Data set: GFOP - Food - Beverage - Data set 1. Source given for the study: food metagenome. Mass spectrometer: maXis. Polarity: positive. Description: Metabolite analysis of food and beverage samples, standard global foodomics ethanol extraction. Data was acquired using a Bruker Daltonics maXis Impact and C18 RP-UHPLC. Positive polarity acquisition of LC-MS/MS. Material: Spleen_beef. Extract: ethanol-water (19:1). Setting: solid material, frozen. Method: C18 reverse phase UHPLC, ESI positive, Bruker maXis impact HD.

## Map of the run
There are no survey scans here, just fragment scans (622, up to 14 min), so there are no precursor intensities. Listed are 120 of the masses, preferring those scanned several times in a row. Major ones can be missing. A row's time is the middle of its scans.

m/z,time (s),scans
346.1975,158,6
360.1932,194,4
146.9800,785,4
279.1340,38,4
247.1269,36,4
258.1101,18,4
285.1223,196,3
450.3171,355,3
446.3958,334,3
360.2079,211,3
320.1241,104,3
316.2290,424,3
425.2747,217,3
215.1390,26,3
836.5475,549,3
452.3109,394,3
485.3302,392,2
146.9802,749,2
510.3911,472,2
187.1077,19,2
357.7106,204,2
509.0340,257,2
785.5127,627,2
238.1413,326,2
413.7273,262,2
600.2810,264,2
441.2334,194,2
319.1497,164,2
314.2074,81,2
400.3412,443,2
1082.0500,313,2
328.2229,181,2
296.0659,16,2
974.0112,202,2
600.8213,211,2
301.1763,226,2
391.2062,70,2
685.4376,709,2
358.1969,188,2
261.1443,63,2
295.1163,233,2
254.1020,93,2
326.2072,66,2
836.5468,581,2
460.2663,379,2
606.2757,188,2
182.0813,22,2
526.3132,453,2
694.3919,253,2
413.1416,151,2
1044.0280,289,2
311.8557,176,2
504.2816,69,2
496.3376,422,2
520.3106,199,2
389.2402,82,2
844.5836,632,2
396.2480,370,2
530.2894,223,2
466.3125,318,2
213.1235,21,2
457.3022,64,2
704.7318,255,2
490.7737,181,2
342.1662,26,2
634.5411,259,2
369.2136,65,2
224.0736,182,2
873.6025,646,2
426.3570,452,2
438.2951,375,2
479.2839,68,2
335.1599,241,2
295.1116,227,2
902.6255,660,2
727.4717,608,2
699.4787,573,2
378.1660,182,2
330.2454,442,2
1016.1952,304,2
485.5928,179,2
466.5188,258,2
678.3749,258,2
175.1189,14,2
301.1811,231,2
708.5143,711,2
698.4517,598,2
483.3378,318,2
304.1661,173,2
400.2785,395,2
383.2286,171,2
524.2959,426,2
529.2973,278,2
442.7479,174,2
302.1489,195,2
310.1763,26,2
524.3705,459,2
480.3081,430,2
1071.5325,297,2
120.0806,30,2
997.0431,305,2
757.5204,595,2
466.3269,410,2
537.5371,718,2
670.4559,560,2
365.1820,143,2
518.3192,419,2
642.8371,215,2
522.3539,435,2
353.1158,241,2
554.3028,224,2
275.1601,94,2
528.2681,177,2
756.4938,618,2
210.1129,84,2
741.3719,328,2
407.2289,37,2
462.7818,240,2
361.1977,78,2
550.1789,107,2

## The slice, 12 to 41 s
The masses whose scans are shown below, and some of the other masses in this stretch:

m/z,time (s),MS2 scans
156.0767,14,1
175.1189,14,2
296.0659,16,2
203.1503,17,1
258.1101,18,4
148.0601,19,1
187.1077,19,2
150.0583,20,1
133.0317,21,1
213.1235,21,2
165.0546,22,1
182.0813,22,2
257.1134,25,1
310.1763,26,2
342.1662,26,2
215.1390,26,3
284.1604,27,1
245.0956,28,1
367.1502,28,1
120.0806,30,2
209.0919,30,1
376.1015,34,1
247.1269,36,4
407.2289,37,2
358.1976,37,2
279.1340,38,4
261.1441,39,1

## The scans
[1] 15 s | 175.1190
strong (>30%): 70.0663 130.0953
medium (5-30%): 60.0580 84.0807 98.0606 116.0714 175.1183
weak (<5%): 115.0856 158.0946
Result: [M+H]+ of C6H14N4O2, probably Arginine, NC(N)=NCCCC(N)C(=O)O.
Fragment ions:
  175.1183 = C6H15N4O2+ precursor
  116.0714 = C5H10NO2+
  98.0606 = C5H8NO+
  84.0807 = C5H10N+
  70.0663 = C4H8N+
Structure candidates for C6H14N4O2 [M+H]+, most likely first:
  0.85 Arginine, NC(N)=NCCCC(N)C(=O)O
  0.15 other

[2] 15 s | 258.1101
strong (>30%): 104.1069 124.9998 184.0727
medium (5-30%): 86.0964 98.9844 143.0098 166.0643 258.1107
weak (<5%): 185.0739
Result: Level 2: Glycero-3-phosphocholine | C8H20NO6P | [M+H]+ | C[N+](C)(C)CCOP(=O)([O-])OCC(O)CO.
Fragment ions:
  258.1107 = C8H21NO6P+ precursor
  184.0727 = C5H15NO4P+ phosphocholine head group
  124.9998 = C2H6O4P+
  104.1069 = C5H14NO+ choline
  98.9844 = H4O4P+
  86.0964 = C5H12N+

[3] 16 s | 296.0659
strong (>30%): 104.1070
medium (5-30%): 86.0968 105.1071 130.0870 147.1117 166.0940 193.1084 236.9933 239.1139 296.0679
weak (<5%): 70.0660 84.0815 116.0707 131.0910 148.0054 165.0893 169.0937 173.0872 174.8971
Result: Elutes with scan 2, and the two masses fit one molecule, C8H20NO6P, as [M+H]+ there and [M+K]+ here. [M+K]+ of C8H20NO6P: Glycero-3-phosphocholine, C[N+](C)(C)CCOP(=O)([O-])OCC(O)CO. Likely class: Glycerophospholipids.
Fragment ions:
  296.0679 = C8H20KNO6P+ precursor
  236.9933 = C5H11KO6P+
  130.0870 = C6H12NO2+
  116.0707 = C5H10NO2+
  104.1070 = C5H14NO+ choline
  86.0968 = C5H12N+
Structure candidates for C8H20NO6P [M+K]+, most likely first:
  0.91 Glycero-3-phosphocholine, C[N+](C)(C)CCOP(=O)([O-])OCC(O)CO
  0.09 other

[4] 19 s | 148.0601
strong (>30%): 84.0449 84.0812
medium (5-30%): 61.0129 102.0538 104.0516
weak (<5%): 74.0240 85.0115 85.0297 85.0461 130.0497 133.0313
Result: [M+H]+ of C5H9NO4: glutamic acid, NC(CCC(=O)O)C(=O)O. Likely class: Carboxylic acids and derivatives.
Fragment ions:
  130.0497 = C5H8NO3+
  102.0538 = C4H8NO2+
  85.0297 = C4H5O2+
  84.0449 = C4H6NO+
Structure candidates for C5H9NO4 [M+H]+, most likely first:
  0.97 glutamic acid, NC(CCC(=O)O)C(=O)O
  0.03 other

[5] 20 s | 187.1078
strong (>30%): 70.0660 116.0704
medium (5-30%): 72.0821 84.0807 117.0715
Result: Likely Alanyl-proline, CC(N)C(=O)N1CCCC1C(=O)O or a close isomer (C8H14N2O3, [M+H]+). Likely class: Carboxylic acids and derivatives.
Fragment ions:
  116.0704 = C5H10NO2+
  84.0807 = C5H10N+
  72.0821 = C4H10N+
  70.0660 = C4H8N+

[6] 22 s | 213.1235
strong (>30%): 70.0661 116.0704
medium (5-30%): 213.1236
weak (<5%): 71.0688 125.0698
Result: Likely Pro-Pro, O=C(O)C1CCCN1C(=O)C1CCCN1 or a close isomer (C10H16N2O3, [M+H]+). Likely class: Carboxylic acids and derivatives.
Fragment ions:
  213.1236 = C10H17N2O3+ precursor
  116.0704 = C5H10NO2+
  70.0661 = C4H8N+

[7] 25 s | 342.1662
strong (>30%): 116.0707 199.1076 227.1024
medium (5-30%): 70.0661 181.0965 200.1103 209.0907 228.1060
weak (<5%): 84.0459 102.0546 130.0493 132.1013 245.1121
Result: Likely Pro-Glu-Pro, O=C(O)CCC(NC(=O)C1CCCN1)C(=O)N1CCCC1C(=O)O or a close isomer (C15H23N3O6, [M+H]+). Likely class: Polypeptides.
Fragment ions:
  245.1121 = C10H17N2O5+
  227.1024 = C10H15N2O4+
  209.0907 = C10H13N2O3+
  199.1076 = C9H15N2O3+
  181.0965 = C9H13N2O2+
  116.0707 = C5H10NO2+
  102.0546 = C4H8NO2+
  70.0661 = C4H8N+

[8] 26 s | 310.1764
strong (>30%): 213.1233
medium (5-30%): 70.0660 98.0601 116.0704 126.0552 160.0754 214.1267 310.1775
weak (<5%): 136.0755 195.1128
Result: Likely Pro-Pro-Pro, O=C(O)C1CCCN1C(=O)C1CCCN1C(=O)C1CCCN1 or a close isomer (C15H23N3O4, [M+H]+). Likely class: Polypeptides.
Fragment ions:
  310.1775 = C15H24N3O4+ precursor
  213.1233 = C10H17N2O3+
  160.0754 = C10H10NO+
  126.0552 = C6H8NO2+
  116.0704 = C5H10NO2+
  98.0601 = C5H8NO+
  70.0660 = C4H8N+

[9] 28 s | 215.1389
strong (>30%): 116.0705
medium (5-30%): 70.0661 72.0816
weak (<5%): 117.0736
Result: Neutral formula C10H18N2O3 ([M+H]+); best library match Valylproline, SMILES C(C)(C)C(N)C(=O)N1CCCC1C(=O)O.
Fragment ions:
  116.0705 = C5H10NO2+
  72.0816 = C4H10N+ valine immonium
  70.0661 = C4H8N+ pyrrolinium (proline/pyrrolidine immonium)

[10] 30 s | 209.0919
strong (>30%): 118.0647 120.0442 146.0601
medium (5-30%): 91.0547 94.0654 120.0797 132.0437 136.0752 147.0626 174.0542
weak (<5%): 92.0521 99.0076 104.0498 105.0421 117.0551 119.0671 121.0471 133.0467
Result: [M+H]+ of Kynurenine (C10H12N2O3); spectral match. Nc1ccccc1C(=O)CC(N)C(=O)O.
Fragment ions:
  174.0542 = C10H8NO2+
  146.0601 = C9H8NO+
  136.0752 = C8H10NO+
  132.0437 = C8H6NO+
  120.0442 = C7H6NO+
  118.0647 = C8H8N+
  117.0551 = C5H9O3+
  104.0498 = C7H6N+
  99.0076 = C4H3O3+
  94.0654 = C6H8N+
  91.0547 = C7H7+

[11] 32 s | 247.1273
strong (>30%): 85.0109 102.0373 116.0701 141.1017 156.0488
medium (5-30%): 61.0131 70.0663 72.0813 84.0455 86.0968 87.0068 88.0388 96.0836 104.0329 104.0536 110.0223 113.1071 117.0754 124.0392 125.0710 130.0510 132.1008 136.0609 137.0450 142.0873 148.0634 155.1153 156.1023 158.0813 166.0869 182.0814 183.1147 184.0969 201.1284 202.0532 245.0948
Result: Best ion formula, uncertain: C10H19N2O5+. A better scan would help confirm this.
Fragment ions:
  184.0969 = C9H14NO3+
  182.0814 = C9H12NO3+
  166.0869 = C9H12NO2+
  158.0813 = C7H12NO3+
  156.1023 = C8H14NO2+
  142.0873 = C7H12NO2+
  141.1017 = C7H13N2O+
  137.0450 = C4H9O5+
  136.0609 = C4H10NO4+
  132.1008 = C6H14NO2+
  130.0510 = C5H8NO3+
  125.0710 = C6H9N2O+
  124.0392 = C6H6NO2+
  116.0701 = C5H10NO2+
  113.1071 = C6H13N2+
  110.0223 = C5H4NO2+
  104.0329 = C3H6NO3+
  88.0388 = C3H6NO2+
  87.0068 = C3H3O3+
  86.0968 = C5H12N+
  84.0455 = C4H6NO+
  72.0813 = C4H10N+
  70.0663 = C4H8N+
Structure candidates for C10H18N2O5 [M+H]+, most likely first:
  0.04 4-amino-5-[[(1S)-1-carboxybutyl]amino]-5-oxopentanoic acid, CCCC(NC(=O)C(N)CCC(=O)O)C(=O)O
  0.04 2-(2-aminopentanoylamino)pentanedioic acid, CCCC(N)C(=O)NC(CCC(=O)O)C(=O)O (in silico)
  0.03 Val-Glu, CC(C)C(N)C(=O)NC(CCC(=O)O)C(=O)O
  0.89 other

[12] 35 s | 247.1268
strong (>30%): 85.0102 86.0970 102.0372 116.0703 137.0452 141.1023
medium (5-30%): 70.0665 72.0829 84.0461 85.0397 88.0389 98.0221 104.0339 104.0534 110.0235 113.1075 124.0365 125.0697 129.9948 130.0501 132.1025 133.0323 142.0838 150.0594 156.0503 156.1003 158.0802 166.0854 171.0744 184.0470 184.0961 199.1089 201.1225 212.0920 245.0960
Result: Best ion formula, uncertain: C10H19N2O5+. A better scan would help confirm this.
Fragment ions:
  212.0920 = C10H14NO4+
  201.1225 = C9H17N2O3+
  199.1089 = C9H15N2O3+
  184.0961 = C9H14NO3+
  171.0744 = C7H11N2O3+
  166.0854 = C9H12NO2+
  158.0802 = C7H12NO3+
  156.1003 = C8H14NO2+
  141.1023 = C7H13N2O+
  137.0452 = C4H9O5+
  132.1025 = C6H14NO2+
  130.0501 = C5H8NO3+
  125.0697 = C6H9N2O+
  116.0703 = C5H10NO2+
  113.1075 = C6H13N2+
  110.0235 = C5H4NO2+
  104.0339 = C3H6NO3+
  98.0221 = C4H4NO2+
  88.0389 = C3H6NO2+
  86.0970 = C5H12N+
  85.0397 = C3H5N2O+
  70.0665 = C4H8N+

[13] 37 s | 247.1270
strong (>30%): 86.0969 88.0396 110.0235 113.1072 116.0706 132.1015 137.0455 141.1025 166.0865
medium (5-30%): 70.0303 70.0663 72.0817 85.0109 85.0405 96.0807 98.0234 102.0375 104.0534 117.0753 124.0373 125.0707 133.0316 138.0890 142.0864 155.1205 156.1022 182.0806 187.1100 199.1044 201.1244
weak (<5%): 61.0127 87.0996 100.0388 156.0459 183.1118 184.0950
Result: Tentatively aspartylleucine, CC(C)CC(NC(=O)C(N)CC(=O)O)C(=O)O or a related isomer (C10H18N2O5, [M+H]+). Likely class: Carboxylic acids and derivatives.
Fragment ions:
  201.1244 = C9H17N2O3+
  184.0950 = C9H14NO3+
  183.1118 = C9H15N2O2+
  182.0806 = C9H12NO3+
  166.0865 = C9H12NO2+
  156.1022 = C8H14NO2+
  142.0864 = C7H12NO2+
  141.1025 = C7H13N2O+
  137.0455 = C4H9O5+
  132.1015 = C6H14NO2+
  125.0707 = C6H9N2O+
  116.0706 = C5H10NO2+
  113.1072 = C6H13N2+
  110.0235 = C5H4NO2+
  100.0388 = C4H6NO2+
  98.0234 = C4H4NO2+
  96.0807 = C6H10N+
  88.0396 = C3H6NO2+
  86.0969 = C5H12N+
  85.0405 = C3H5N2O+
  72.0817 = C4H10N+
  70.0663 = C4H8N+

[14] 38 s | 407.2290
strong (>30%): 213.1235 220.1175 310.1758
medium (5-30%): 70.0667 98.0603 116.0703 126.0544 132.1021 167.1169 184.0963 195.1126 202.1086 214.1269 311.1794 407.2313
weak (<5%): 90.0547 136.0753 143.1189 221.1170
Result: Ion C20H31N4O5+, likely [M+H]+ of C20H30N4O5; structure open.
Fragment ions:
  407.2313 = C20H31N4O5+ precursor
  310.1758 = C15H24N3O4+
  221.1170 = C13H17O3+
  220.1175 = C9H18NO5+
  213.1235 = C10H17N2O3+
  202.1086 = C9H16NO4+
  195.1126 = C10H15N2O2+
  184.0963 = C9H14NO3+
  167.1169 = C9H15N2O+
  143.1189 = C7H15N2O+
  136.0753 = C8H10NO+
  132.1021 = C6H14NO2+
  126.0544 = C6H8NO2+
  116.0703 = C5H10NO2+
  98.0603 = C5H8NO+
  90.0547 = C3H8NO2+
Structure candidates for C20H30N4O5 [M+H]+, most likely first:
  0.22 O=C(O)C1CCCN1C(=O)C1CCCN1C(=O)C1CCCN1C(=O)C1CCCN1 (in silico)
  0.04 O=C(OC(=O)C1CCCN1C(=O)C1CCCN1)C1CCCN1C(=O)C1CCCN1
  0.74 other

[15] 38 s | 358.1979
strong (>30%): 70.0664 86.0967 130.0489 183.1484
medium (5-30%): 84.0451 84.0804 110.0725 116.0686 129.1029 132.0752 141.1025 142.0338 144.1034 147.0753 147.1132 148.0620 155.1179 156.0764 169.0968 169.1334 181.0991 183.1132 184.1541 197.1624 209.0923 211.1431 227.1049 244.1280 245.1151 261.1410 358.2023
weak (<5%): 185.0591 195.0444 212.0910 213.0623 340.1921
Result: Best ion formula, uncertain: C16H28N3O6+.
Fragment ions:
  244.1280 = C10H18N3O4+
  212.0910 = C10H14NO4+
  211.1431 = C11H19N2O2+
  209.0923 = C10H13N2O3+
  195.0444 = C13H7O2+
  185.0591 = C12H9O2+
  183.1484 = C10H19N2O+
  183.1132 = C9H15N2O2+
  181.0991 = C14H13+
  169.1334 = C9H17N2O+
  169.0968 = C8H13N2O2+
  156.0764 = C6H10N3O2+
  155.1179 = C8H15N2O+
  147.1132 = C6H15N2O2+
  147.0753 = C5H11N2O3+
  142.0338 = C2H8NO6+
  141.1025 = C7H13N2O+
  132.0752 = C4H10N3O2+
  130.0489 = C5H8NO3+
  129.1029 = C6H13N2O+
  86.0967 = C5H12N+
  84.0804 = C5H10N+
  84.0451 = C4H6NO+
  70.0664 = C4H8N+
Structure candidates for C16H27N3O6 [M+H]+, most likely first:
  0.20 Pro-Ile-Glu, CCC(C)C(NC(=O)C1CCCN1)C(=O)NC(CCC(=O)O)C(=O)O
  0.07 Ile-Pro-Glu, CCC(C)C(N)C(=O)N1CCCC1C(=O)NC(CCC(=O)O)C(=O)O
  0.05 Leu-Pro-Glu, CC(C)CC(N)C(=O)N1CCCC1C(=O)NC(CCC(=O)O)C(=O)O
  0.68 other

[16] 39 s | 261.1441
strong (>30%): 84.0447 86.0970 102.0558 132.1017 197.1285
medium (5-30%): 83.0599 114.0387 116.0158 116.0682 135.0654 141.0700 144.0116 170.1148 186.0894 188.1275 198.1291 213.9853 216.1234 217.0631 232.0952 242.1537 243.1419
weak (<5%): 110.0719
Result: Ion C11H21N2O5+, likely [M+H]+ of C11H20N2O5; structure open. Likely class: Carboxylic acids and derivatives.
Fragment ions:
  216.1234 = C10H18NO4+
  197.1285 = C10H17N2O2+
  188.1275 = C9H18NO3+
  135.0654 = C5H11O4+
  132.1017 = C6H14NO2+
  102.0558 = C4H8NO2+
  86.0970 = C5H12N+
  84.0447 = C4H6NO+
  83.0599 = C4H7N2+
Structure candidates for C11H20N2O5 [M+H]+, most likely first:
  0.50 Glu-Leu, CC(C)CC(NC(=O)C(N)CCC(=O)O)C(=O)O
  0.04 glutamylisoleucine, CCC(C)C(NC(=O)C(N)CCC(=O)O)C(=O)O
  0.46 other

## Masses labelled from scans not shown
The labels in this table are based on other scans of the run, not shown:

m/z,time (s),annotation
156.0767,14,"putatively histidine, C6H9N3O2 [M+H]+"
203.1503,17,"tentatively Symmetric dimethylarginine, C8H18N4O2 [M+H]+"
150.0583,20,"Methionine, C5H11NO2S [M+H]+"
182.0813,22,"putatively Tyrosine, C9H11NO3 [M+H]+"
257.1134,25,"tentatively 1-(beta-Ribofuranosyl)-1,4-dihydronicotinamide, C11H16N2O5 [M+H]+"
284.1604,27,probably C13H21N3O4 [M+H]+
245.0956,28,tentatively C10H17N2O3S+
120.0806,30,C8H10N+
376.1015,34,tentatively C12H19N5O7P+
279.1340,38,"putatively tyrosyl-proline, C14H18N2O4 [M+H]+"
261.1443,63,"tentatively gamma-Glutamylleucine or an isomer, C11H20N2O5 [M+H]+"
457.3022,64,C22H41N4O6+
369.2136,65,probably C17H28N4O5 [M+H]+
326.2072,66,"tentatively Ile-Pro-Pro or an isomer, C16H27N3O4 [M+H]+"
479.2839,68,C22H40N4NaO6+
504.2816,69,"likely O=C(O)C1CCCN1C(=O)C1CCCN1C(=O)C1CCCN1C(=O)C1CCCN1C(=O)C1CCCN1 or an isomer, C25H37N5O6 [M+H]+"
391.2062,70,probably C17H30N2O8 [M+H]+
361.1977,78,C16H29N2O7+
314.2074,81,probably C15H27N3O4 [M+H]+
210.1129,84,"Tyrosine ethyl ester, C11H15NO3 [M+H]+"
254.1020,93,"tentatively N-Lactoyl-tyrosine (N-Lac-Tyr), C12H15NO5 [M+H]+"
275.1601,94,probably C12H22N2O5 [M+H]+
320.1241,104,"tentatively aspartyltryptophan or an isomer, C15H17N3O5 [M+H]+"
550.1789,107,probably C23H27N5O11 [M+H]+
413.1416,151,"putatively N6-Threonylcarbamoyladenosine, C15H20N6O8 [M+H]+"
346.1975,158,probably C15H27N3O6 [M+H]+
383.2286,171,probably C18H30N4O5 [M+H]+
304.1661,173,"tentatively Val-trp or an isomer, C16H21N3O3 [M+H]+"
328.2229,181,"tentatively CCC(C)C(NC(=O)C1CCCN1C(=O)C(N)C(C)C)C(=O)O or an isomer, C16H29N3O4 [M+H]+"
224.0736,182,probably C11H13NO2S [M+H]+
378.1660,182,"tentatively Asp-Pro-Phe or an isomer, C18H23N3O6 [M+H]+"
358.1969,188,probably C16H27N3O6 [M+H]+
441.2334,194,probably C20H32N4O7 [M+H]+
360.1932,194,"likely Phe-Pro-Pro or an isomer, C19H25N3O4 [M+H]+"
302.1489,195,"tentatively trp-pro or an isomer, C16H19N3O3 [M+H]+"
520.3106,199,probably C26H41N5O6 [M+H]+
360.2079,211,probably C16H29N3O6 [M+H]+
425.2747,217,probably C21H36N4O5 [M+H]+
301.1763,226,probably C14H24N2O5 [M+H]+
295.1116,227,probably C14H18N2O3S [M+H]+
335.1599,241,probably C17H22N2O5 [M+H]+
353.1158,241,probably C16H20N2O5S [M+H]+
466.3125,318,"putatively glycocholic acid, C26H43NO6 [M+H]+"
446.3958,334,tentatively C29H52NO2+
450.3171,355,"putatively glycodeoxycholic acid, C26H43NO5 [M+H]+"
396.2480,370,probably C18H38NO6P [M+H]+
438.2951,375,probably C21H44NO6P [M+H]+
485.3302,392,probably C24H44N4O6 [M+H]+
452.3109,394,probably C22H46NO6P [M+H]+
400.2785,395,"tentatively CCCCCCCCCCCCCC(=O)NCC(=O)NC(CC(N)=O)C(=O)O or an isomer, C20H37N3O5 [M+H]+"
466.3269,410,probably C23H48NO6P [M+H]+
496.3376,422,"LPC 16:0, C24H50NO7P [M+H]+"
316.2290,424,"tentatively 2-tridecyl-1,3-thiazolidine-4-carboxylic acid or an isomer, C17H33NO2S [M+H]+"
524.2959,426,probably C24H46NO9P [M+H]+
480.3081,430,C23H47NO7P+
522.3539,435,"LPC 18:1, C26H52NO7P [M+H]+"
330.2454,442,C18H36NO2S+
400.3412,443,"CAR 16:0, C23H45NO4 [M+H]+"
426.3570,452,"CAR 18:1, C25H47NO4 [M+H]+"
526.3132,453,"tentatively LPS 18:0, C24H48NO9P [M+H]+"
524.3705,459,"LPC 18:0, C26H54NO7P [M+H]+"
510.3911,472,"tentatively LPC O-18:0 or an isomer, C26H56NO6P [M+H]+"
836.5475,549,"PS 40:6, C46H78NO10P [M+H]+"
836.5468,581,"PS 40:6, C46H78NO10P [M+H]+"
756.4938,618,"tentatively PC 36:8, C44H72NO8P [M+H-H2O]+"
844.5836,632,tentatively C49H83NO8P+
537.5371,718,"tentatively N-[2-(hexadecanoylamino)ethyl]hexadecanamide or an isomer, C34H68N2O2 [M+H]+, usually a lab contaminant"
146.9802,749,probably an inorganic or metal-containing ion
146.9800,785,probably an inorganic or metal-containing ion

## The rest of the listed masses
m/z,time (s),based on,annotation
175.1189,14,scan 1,"likely Arginine, C6H14N4O2 [M+H]+"
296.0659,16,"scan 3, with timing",probably [M+K]+ of the molecule that gives 258.1101 (putatively Glycero-3-phosphocholine)
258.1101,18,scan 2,"putatively Glycero-3-phosphocholine, C8H20NO6P [M+H]+"
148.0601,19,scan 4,"glutamic acid, C5H9NO4 [M+H]+"
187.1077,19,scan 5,"likely Alanyl-proline or an isomer, C8H14N2O3 [M+H]+"
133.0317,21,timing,probably [M+H-NH3]+ of the molecule that gives 150.0583 (Methionine)
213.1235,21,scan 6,"likely Pro-Pro or an isomer, C10H16N2O3 [M+H]+"
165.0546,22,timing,probably [M+H-NH3]+ of the molecule that gives 182.0813 (putatively Tyrosine)
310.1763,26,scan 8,"likely Pro-Pro-Pro or an isomer, C15H23N3O4 [M+H]+"
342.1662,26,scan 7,"likely Pro-Glu-Pro or an isomer, C15H23N3O6 [M+H]+"
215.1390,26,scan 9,"putatively Valylproline, C10H18N2O3 [M+H]+"
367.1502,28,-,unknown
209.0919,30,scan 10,"putatively Kynurenine, C10H12N2O3 [M+H]+"
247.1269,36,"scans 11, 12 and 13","tentatively aspartylleucine or an isomer, C10H18N2O5 [M+H]+"
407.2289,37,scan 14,probably C20H30N4O5 [M+H]+
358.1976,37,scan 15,tentatively C16H28N3O6+
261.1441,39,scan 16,probably C11H20N2O5 [M+H]+
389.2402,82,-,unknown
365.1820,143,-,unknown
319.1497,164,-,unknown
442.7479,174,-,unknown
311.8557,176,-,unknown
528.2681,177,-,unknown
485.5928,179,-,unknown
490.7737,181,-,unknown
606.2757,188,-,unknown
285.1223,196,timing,probably [M+H-NH3]+ of the molecule that gives 302.1489 (tentatively trp-pro or an isomer)
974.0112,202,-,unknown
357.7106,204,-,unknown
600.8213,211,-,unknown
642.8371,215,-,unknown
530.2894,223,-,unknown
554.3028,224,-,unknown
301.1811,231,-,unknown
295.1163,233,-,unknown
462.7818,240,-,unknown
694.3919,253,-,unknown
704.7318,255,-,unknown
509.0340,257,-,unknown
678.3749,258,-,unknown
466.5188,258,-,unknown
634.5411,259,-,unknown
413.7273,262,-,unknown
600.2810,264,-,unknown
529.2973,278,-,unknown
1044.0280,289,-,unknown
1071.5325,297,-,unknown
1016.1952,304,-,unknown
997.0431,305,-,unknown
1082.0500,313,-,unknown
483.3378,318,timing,probably [M+NH4]+ of the molecule that gives 466.3125 (putatively glycocholic acid)
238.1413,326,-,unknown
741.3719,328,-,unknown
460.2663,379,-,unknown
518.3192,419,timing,probably [M+Na]+ of the molecule that gives 496.3376 (LPC 16:0)
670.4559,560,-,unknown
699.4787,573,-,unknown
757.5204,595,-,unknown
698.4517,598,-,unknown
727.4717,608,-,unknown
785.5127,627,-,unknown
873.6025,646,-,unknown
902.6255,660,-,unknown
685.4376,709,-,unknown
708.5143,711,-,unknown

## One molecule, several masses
- At 18 s, 2 masses probably come from one molecule, putatively Glycero-3-phosphocholine (C8H20NO6P): 258.1101 [M+H]+ and 296.0659 [M+K]+.
- At 20 s, 2 masses probably come from one molecule, Methionine (C5H11NO2S): 150.0583 [M+H]+ and 133.0317 [M+H-NH3]+.
- At 22 s, 2 masses probably come from one molecule, putatively Tyrosine (C9H11NO3): 182.0813 [M+H]+ and 165.0546 [M+H-NH3]+.
- At 195 s, 2 masses probably come from one molecule, tentatively trp-pro or an isomer (C16H19N3O3): 302.1489 [M+H]+ and 285.1223 [M+H-NH3]+.
- At 318 s, 2 masses probably come from one molecule, putatively glycocholic acid (C26H43NO6): 466.3125 [M+H]+ and 483.3378 [M+NH4]+.
- At 422 s, 2 masses probably come from one molecule, LPC 16:0 (C24H50NO7P): 496.3376 [M+H]+ and 518.3192 [M+Na]+.